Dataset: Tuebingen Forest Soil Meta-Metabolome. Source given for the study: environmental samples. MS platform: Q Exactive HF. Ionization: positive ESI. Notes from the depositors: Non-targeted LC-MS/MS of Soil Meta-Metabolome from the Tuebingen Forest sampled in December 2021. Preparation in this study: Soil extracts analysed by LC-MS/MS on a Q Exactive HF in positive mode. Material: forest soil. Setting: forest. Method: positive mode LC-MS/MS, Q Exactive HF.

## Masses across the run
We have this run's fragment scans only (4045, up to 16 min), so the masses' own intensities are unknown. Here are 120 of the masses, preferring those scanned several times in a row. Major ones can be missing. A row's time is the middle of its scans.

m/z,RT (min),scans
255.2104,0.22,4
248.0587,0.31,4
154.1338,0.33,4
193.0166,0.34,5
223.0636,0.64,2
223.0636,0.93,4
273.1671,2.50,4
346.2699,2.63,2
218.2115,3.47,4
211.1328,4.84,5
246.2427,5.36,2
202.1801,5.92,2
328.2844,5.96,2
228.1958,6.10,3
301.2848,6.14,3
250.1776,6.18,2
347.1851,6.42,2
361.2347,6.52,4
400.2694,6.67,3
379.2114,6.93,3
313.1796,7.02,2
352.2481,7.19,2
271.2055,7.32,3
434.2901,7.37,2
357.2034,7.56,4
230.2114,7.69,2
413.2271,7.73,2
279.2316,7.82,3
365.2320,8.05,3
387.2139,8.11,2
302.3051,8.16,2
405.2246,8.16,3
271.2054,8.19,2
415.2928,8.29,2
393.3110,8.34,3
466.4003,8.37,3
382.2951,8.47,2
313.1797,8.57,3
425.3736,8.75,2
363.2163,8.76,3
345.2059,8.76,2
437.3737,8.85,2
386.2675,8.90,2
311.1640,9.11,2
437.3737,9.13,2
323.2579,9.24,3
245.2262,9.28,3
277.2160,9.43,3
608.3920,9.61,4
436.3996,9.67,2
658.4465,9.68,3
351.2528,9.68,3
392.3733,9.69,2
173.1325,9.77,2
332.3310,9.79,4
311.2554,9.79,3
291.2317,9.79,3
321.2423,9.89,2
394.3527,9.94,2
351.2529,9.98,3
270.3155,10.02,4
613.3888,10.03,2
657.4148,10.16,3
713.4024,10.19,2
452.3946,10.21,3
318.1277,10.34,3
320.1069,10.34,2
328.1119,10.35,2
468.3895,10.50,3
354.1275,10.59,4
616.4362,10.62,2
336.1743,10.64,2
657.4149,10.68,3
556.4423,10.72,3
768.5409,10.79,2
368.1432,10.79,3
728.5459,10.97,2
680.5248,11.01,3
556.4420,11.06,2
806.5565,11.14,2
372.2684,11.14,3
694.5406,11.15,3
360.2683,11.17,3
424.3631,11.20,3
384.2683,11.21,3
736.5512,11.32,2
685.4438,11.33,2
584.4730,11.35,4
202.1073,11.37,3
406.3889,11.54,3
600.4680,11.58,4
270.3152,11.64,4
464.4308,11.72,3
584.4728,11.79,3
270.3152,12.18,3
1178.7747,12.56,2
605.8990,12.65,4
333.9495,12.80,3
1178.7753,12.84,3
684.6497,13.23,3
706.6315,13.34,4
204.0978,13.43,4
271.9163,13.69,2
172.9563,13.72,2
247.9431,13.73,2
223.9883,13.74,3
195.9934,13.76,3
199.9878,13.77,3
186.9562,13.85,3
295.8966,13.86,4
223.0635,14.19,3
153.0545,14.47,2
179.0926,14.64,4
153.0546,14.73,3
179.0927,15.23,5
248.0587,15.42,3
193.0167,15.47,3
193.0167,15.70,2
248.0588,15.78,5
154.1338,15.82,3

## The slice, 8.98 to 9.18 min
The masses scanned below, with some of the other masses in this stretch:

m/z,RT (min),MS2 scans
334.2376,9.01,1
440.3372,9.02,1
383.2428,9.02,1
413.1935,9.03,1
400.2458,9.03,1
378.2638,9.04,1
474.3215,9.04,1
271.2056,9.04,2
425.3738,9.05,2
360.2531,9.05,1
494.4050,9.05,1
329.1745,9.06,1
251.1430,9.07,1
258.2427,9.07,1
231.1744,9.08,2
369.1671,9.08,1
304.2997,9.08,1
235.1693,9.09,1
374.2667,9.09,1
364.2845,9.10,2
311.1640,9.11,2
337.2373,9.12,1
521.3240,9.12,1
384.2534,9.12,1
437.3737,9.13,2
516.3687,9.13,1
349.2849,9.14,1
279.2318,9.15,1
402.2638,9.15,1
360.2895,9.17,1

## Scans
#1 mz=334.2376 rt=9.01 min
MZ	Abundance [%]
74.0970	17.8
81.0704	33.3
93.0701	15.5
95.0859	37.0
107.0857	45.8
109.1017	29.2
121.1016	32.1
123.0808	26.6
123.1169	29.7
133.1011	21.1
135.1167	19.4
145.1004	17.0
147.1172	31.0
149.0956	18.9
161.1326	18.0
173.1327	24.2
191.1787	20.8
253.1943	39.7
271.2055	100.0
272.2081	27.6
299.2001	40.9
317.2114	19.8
Likely formula C20H28O3 ([M+NH4]+, ion C20H32NO3+). (p = 0.96).
Assigned peaks:
317.2114 C20H29O3+ (NH3 lost)
299.2001 C20H27O2+ (H2O + NH3 lost)
271.2055 C19H27O+ (CH5NO2 lost)
191.1787 C14H23+
173.1327 C13H17+
161.1326 C12H17+
149.0956 C10H13O+
147.1172 C11H15+
135.1167 C10H15+
123.1169 C9H15+
123.0808 C8H11O+
109.1017 C8H13+
107.0857 C8H11+
95.0859 C7H11+
93.0701 C7H9+
81.0704 C6H9+

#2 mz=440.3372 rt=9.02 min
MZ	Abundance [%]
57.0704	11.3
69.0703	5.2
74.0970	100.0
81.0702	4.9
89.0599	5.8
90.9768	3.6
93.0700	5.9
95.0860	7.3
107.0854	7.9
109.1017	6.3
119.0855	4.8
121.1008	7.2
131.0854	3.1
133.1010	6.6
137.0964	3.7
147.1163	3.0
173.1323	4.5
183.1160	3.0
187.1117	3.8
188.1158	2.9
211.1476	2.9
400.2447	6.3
Ion formula C25H46NO5+; adduct and structure open. (p = 0.94).
Assigned peaks:
173.1323 C13H17+
119.0855 C9H11+
109.1017 C8H13+
107.0854 C8H11+
95.0860 C7H11+
93.0700 C7H9+
81.0702 C6H9+
69.0703 C5H9+
57.0704 C4H9+

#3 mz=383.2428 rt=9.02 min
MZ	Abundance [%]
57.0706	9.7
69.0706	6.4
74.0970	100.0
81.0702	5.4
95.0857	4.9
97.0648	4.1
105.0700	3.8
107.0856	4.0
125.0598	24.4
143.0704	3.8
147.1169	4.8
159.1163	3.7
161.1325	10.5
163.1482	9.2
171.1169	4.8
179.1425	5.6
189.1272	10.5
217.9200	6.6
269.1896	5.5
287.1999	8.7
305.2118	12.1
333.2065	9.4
Ion formula C21H35O6+; adduct and structure open. This ion alone may not settle the call. Some main peaks are unassigned, so the spectrum may be mixed.

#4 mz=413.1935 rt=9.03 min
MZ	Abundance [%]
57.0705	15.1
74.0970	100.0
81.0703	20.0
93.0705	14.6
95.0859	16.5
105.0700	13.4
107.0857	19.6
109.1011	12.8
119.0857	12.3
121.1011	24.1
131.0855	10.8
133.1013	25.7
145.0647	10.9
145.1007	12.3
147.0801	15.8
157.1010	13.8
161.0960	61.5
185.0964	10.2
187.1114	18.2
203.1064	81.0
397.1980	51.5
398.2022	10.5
Likely formula C22H30O6 ([M+Na]+, ion C22H30NaO6+). (p = 0.80).
Assigned peaks:
203.1064 C13H15O2+
187.1114 C13H15O+
185.0964 C13H13O+
161.0960 C11H13O+
157.1010 C12H13+
147.0801 C10H11O+
145.1007 C11H13+
145.0647 C10H9O+
131.0855 C10H11+
119.0857 C9H11+
109.1011 C8H13+
107.0857 C8H11+
105.0700 C8H9+
95.0859 C7H11+
93.0705 C7H9+
81.0703 C6H9+
57.0705 C4H9+

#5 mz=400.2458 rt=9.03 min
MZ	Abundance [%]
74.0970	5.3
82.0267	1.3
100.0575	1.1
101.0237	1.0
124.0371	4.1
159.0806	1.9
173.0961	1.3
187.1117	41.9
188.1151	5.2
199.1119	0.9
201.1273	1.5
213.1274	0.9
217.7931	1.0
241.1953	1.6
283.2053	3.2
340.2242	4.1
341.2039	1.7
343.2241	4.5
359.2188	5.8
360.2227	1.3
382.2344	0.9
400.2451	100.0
Ion formula C22H35NNaO4+; adduct and structure open. This ion alone may not settle the call. (p = 0.98).
Assigned peaks:
400.2451 precursor
359.2188 C20H32NaO4+ (C2H3N lost)
343.2241 C20H32NaO3+ (C2H3NO lost)
340.2242 C20H31NNaO2+ (C2H4O2 lost)
283.2053 C20H27O+
187.1117 C13H15O+
159.0806 C11H11O+
124.0371 C4H7NNaO2+
74.0970 C4H12N+

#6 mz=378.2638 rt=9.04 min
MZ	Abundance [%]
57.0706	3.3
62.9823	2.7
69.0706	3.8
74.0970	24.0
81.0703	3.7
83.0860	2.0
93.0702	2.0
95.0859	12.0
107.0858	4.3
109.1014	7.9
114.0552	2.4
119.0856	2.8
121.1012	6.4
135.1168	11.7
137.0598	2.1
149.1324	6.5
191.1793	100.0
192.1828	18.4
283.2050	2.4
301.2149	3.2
Ion formula C22H36NO4+; adduct and structure open. (p = 1.00).
Assigned peaks:
191.1793 C14H23+
149.1324 C11H17+
135.1168 C10H15+
109.1014 C8H13+
107.0858 C8H11+
95.0859 C7H11+

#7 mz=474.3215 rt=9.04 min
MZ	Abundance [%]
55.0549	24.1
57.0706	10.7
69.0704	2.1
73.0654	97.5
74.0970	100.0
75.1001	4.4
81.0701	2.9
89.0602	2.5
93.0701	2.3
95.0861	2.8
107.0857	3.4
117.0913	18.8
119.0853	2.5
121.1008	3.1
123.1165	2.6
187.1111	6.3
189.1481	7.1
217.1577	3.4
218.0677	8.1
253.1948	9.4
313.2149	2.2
By mass alone: 117.0913 C6H13O2+, 74.0970 C4H12N+.

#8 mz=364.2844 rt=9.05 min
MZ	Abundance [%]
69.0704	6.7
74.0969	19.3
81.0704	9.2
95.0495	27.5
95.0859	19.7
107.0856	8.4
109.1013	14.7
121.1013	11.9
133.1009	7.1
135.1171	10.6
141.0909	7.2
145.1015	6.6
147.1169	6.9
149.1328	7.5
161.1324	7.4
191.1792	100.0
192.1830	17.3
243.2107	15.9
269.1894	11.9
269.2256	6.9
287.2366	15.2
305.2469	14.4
Likely formula C22H34O3 ([M+NH4]+, ion C22H38NO3+). (p = 0.92).
Assigned peaks:
287.2366 C20H31O+ (C2H7NO2 lost)
269.1894 C19H25O+
243.2107 C18H27+
191.1792 C14H23+
161.1324 C12H17+
149.1328 C11H17+
147.1169 C11H15+
145.1015 C11H13+
141.0909 C8H13O2+
135.1171 C10H15+
109.1013 C8H13+
107.0856 C8H11+
95.0859 C7H11+
95.0495 C6H7O+
81.0704 C6H9+
69.0704 C5H9+

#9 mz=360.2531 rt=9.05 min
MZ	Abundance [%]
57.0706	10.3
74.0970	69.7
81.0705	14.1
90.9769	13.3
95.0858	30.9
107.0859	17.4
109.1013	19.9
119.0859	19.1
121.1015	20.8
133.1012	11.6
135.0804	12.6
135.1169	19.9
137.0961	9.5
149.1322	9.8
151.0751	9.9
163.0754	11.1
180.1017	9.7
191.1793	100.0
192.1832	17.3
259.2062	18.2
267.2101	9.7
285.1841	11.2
Likely formula C22H33NO3 ([M+H]+, ion C22H34NO3+). (p = 0.84).
Assigned peaks:
259.2062 C18H27O+
191.1793 C14H23+
180.1017 C10H14NO2+
163.0754 C10H11O2+
151.0751 C9H11O2+
149.1322 C11H17+
137.0961 C9H13O+
135.1169 C10H15+
135.0804 C9H11O+
119.0859 C9H11+
109.1013 C8H13+
107.0859 C8H11+
95.0858 C7H11+
81.0705 C6H9+
74.0970 C4H12N+
57.0706 C4H9+

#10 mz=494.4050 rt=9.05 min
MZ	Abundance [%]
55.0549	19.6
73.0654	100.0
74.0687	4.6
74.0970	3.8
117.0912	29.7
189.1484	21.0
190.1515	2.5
Ranked ion formulas (unconfirmed): C26H56NO7+, score 0.83. Assuming C26H56NO7+: peaks explained: 189.1484 C10H21O3+, 117.0912 C6H13O2+, 73.0654 C4H9O+, 55.0549 C4H7+.

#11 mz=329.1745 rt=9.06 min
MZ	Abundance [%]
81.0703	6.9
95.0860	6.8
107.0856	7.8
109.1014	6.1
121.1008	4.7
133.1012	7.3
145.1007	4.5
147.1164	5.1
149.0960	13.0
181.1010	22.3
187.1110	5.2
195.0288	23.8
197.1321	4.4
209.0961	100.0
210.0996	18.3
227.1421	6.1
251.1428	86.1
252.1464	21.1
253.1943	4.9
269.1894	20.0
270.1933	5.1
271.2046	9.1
Likely formula C20H24O4 ([M+H]+, ion C20H25O4+). (p = 0.82).
Assigned peaks:
251.1428 C18H19O+ (C2H6O3 lost)
209.0961 C15H13O+
197.1321 C15H17+
181.1010 C14H13+
149.0960 C10H13O+
147.1164 C11H15+
145.1007 C11H13+
109.1014 C8H13+
107.0856 C8H11+
95.0860 C7H11+
81.0703 C6H9+

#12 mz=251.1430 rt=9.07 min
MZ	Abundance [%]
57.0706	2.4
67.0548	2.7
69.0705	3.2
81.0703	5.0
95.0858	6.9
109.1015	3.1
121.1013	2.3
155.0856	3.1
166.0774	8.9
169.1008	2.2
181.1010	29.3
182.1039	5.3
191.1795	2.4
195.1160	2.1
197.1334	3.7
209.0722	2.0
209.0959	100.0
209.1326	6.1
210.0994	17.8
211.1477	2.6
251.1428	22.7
Likely formula C18H18O ([M+H]+, ion C18H19O+). (p = 0.85).
Assigned peaks:
251.1428 precursor
209.1326 C16H17+ (C2H2O lost)
209.0959 C15H13O+ (C3H6 lost)
181.1010 C14H13+ (C4H6O lost)
95.0858 C7H11+
81.0703 C6H9+

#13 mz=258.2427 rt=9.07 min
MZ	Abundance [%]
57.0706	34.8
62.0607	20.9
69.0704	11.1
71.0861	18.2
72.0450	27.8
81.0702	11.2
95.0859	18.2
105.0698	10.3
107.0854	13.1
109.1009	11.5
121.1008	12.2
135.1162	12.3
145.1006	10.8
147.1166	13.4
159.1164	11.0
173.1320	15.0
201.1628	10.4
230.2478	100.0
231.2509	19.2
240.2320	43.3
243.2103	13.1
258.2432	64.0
Ion formula C15H32NO2+; adduct and structure open. (p = 0.98).
Assigned peaks:
258.2432 precursor
240.2320 C15H30NO+ (H2O lost)
230.2478 C14H32NO+ (CO lost)
135.1162 C10H15+
109.1009 C8H13+
107.0854 C8H11+
105.0698 C8H9+
95.0859 C7H11+
81.0702 C6H9+
72.0450 C3H6NO+
71.0861 C5H11+
69.0704 C5H9+
62.0607 C2H8NO+
57.0706 C4H9+

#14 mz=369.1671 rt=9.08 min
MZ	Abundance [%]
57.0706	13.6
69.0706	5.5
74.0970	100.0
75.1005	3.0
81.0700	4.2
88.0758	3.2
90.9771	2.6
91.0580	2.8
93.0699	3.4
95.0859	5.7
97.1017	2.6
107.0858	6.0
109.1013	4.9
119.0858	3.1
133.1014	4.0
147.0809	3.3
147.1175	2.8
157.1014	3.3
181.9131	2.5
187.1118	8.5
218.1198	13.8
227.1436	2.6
Ion formula C20H26NaO5+; adduct and structure open. This ion alone may not settle the call. Some main peaks are unassigned, so the spectrum may be mixed.

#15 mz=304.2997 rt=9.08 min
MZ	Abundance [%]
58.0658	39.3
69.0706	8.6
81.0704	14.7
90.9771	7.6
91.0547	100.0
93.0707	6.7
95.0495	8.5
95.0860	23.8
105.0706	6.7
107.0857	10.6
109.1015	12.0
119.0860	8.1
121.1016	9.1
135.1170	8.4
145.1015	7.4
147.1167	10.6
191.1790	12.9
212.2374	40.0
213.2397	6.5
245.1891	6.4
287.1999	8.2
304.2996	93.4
Likely Benzododecinium, CCCCCCCCCCCC[N+](C)(C)Cc1ccccc1 or a close isomer (C21H38N, [M]+). (p = 0.79). Likely class: Benzene and substituted derivatives. A better scan would help confirm this.
Assigned peaks:
304.2996 precursor
212.2374 C14H30N+ (C7H8 lost)
191.1790 C14H23+
147.1167 C11H15+
145.1015 C11H13+
135.1170 C10H15+
119.0860 C9H11+
109.1015 C8H13+
107.0857 C8H11+
105.0706 C8H9+
95.0860 C7H11+
93.0707 C7H9+
91.0547 C7H7+
81.0704 C6H9+
69.0706 C5H9+
58.0658 C3H8N+

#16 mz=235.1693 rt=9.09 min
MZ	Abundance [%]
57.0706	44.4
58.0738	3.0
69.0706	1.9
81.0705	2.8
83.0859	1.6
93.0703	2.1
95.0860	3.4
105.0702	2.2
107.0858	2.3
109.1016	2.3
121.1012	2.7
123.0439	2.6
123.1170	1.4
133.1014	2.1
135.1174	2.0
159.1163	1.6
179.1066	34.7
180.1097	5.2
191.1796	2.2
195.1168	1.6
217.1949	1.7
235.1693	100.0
[M+H]+ of C15H22O2, probably 3,5-Ditert-butyl-4-hydroxybenzaldehyde, CC(C)(C)c1cc(C=O)cc(C(C)(C)C)c1O. (p = 0.83).
Structure candidates for C15H22O2 [M+H]+, most likely first:
3,5-Ditert-butyl-4-hydroxybenzaldehyde, CC(C)(C)c1cc(C=O)cc(C(C)(C)C)c1O (0.83)
3,5-Di-tert-butylsalicylaldehyde, CC(C)(C)c1cc(C=O)c(O)c(C(C)(C)C)c1 (0.06)
something else (0.11)
Assigned peaks:
235.1693 precursor
191.1796 C14H23+ (CO2 lost)
179.1066 C11H15O2+ (*c1cc(C=O)cc(C(C)(C)C)c1O)
135.1174 C10H15+
123.0439 C7H7O2+
109.1016 C8H13+
107.0858 C8H11+
105.0702 C8H9+
95.0860 C7H11+
93.0703 C7H9+
81.0705 C6H9+
69.0706 C5H9+
57.0706 C4H9+ (*C(C)(C)C)

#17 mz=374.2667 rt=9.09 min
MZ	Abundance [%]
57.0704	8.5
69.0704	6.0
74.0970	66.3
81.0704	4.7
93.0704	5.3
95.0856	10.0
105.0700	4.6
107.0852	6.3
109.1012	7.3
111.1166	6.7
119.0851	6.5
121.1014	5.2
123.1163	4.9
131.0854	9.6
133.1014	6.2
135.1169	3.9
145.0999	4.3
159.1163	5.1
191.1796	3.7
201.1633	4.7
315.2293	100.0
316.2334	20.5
By mass alone: 131.0854 C10H11+, 111.1166 C8H15+, 109.1012 C8H13+, 95.0856 C7H11+, 93.0704 C7H9+, 74.0970 C4H12N+, 69.0704 C5H9+, 57.0704 C4H9+. Ranked ion formulas (unconfirmed): C21H35F3NO+, score 0.09.

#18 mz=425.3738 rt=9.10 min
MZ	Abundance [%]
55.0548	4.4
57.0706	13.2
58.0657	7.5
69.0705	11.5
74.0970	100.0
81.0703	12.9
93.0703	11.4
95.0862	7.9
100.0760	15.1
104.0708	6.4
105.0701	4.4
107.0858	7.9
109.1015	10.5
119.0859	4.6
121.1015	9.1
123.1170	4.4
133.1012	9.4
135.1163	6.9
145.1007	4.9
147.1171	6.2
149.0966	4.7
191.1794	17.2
Ranked ion formulas (unconfirmed): C25H49N2O3+, score 0.71. The first would be C25H48N2O3 as [M+H]+. Assuming C25H49N2O3+: assigned product ions: 191.1794 C14H23+, 149.0966 C10H13O+, 147.1171 C11H15+, 145.1007 C11H13+, 135.1163 C10H15+, 123.1170 C9H15+, 119.0859 C9H11+, 109.1015 C8H13+, 107.0858 C8H11+, 105.0701 C8H9+, 104.0708 C4H10NO2+, 100.0760 C5H10NO+, 95.0862 C7H11+, 93.0703 C7H9+, 81.0703 C6H9+, 74.0970 C4H12N+, 69.0705 C5H9+, 58.0657 C3H8N+, 57.0706 C4H9+, 55.0548 C4H7+.

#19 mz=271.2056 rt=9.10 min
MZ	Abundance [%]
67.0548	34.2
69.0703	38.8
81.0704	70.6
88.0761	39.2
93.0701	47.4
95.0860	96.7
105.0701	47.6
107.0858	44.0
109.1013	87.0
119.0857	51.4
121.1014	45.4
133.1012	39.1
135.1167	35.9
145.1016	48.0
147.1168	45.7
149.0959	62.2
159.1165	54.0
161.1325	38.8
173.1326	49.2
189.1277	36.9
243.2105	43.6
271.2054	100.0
Ion formula C19H27O+; adduct and structure open. Possibly formed in the source. (p = 1.00).
Assigned peaks:
271.2054 precursor
243.2105 C18H27+ (CO lost)
189.1277 C13H17O+ (C6H10 lost)
173.1326 C13H17+ (C6H10O lost)
161.1325 C12H17+
159.1165 C12H15+
149.0959 C10H13O+
147.1168 C11H15+
145.1016 C11H13+
135.1167 C10H15+
119.0857 C9H11+
109.1013 C8H13+
107.0858 C8H11+
105.0701 C8H9+
95.0860 C7H11+
93.0701 C7H9+
81.0704 C6H9+
69.0703 C5H9+
67.0548 C5H7+

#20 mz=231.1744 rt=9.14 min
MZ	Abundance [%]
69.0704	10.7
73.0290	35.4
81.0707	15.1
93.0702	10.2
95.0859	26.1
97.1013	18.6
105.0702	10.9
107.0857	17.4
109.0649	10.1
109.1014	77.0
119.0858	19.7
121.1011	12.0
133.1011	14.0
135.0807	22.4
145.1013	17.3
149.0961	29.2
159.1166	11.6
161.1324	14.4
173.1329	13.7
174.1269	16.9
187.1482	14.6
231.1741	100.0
Ion formula C16H23O+; adduct and structure open. (p = 0.99).
Assigned peaks:
231.1741 precursor
187.1482 C14H19+ (C2H4O lost)
173.1329 C13H17+ (C3H6O lost)
161.1324 C12H17+ (C4H6O lost)
159.1166 C12H15+ (C4H8O lost)
149.0961 C10H13O+ (C6H10 lost)
145.1013 C11H13+ (C5H10O lost)
135.0807 C9H11O+ (C7H12 lost)
119.0858 C9H11+
109.1014 C8H13+
109.0649 C7H9O+
107.0857 C8H11+
105.0702 C8H9+
97.1013 C7H13+
95.0859 C7H11+
93.0702 C7H9+
81.0707 C6H9+
69.0704 C5H9+

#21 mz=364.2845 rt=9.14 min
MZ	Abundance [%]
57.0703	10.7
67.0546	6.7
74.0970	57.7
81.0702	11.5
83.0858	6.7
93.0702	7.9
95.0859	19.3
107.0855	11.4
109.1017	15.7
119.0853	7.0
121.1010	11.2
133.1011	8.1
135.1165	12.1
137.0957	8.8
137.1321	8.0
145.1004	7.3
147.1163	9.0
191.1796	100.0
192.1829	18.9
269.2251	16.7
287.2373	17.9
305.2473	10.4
Ion formula C22H38NO3+; adduct and structure open. (p = 1.00).
Assigned peaks:
305.2473 C20H33O2+ (C2H5NO lost)
287.2373 C20H31O+ (C2H7NO2 lost)
191.1796 C14H23+
147.1163 C11H15+
145.1004 C11H13+
137.1321 C10H17+
137.0957 C9H13O+
135.1165 C10H15+
119.0853 C9H11+
109.1017 C8H13+
107.0855 C8H11+
95.0859 C7H11+
93.0702 C7H9+
83.0858 C6H11+
81.0702 C6H9+
67.0546 C5H7+
57.0703 C4H9+

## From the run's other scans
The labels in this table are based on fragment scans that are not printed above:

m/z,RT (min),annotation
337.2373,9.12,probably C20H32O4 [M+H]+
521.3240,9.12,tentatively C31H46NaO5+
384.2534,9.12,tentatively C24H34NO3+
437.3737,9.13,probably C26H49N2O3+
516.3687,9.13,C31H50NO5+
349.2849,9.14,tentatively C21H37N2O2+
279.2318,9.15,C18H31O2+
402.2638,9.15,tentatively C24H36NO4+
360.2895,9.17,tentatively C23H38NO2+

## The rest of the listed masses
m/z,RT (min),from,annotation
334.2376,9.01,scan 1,probably C20H28O3 [M+NH4]+
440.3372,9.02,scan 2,C25H46NO5+
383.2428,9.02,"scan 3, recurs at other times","probably C21H35O6+ (the spectrum may be mixed) (perhaps background, or a peak's tail)"
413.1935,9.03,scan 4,probably C22H30O6 [M+Na]+
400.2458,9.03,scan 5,probably C22H35NNaO4+
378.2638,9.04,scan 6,C22H36NO4+
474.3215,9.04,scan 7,unassigned
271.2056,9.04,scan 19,C19H27O+
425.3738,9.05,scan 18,unassigned
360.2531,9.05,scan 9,probably C22H33NO3 [M+H]+
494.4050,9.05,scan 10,unassigned
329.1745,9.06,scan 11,probably C20H24O4 [M+H]+
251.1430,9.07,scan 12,probably C18H18O [M+H]+
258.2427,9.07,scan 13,C15H32NO2+
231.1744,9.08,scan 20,C16H23O+
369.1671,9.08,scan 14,probably C20H26NaO5+ (the spectrum may be mixed)
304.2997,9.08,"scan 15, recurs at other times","likely Benzododecinium or an isomer, C21H38N [M]+, usually a lab contaminant (perhaps background, or a peak's tail)"
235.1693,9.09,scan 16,"likely 3,5-Ditert-butyl-4-hydroxybenzaldehyde, C15H22O2 [M+H]+, usually a lab contaminant"
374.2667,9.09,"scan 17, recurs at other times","unassigned (perhaps background, or a peak's tail)"
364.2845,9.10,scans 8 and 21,probably C22H34O3 [M+NH4]+
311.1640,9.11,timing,probably [M+H-H2O]+ of the molecule that gives 329.1745 (C20H24O4)

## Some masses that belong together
- At 9.06 min, 2 masses probably come from one molecule, C20H24O4: 329.1745 [M+H]+ and 311.1640 [M+H-H2O]+.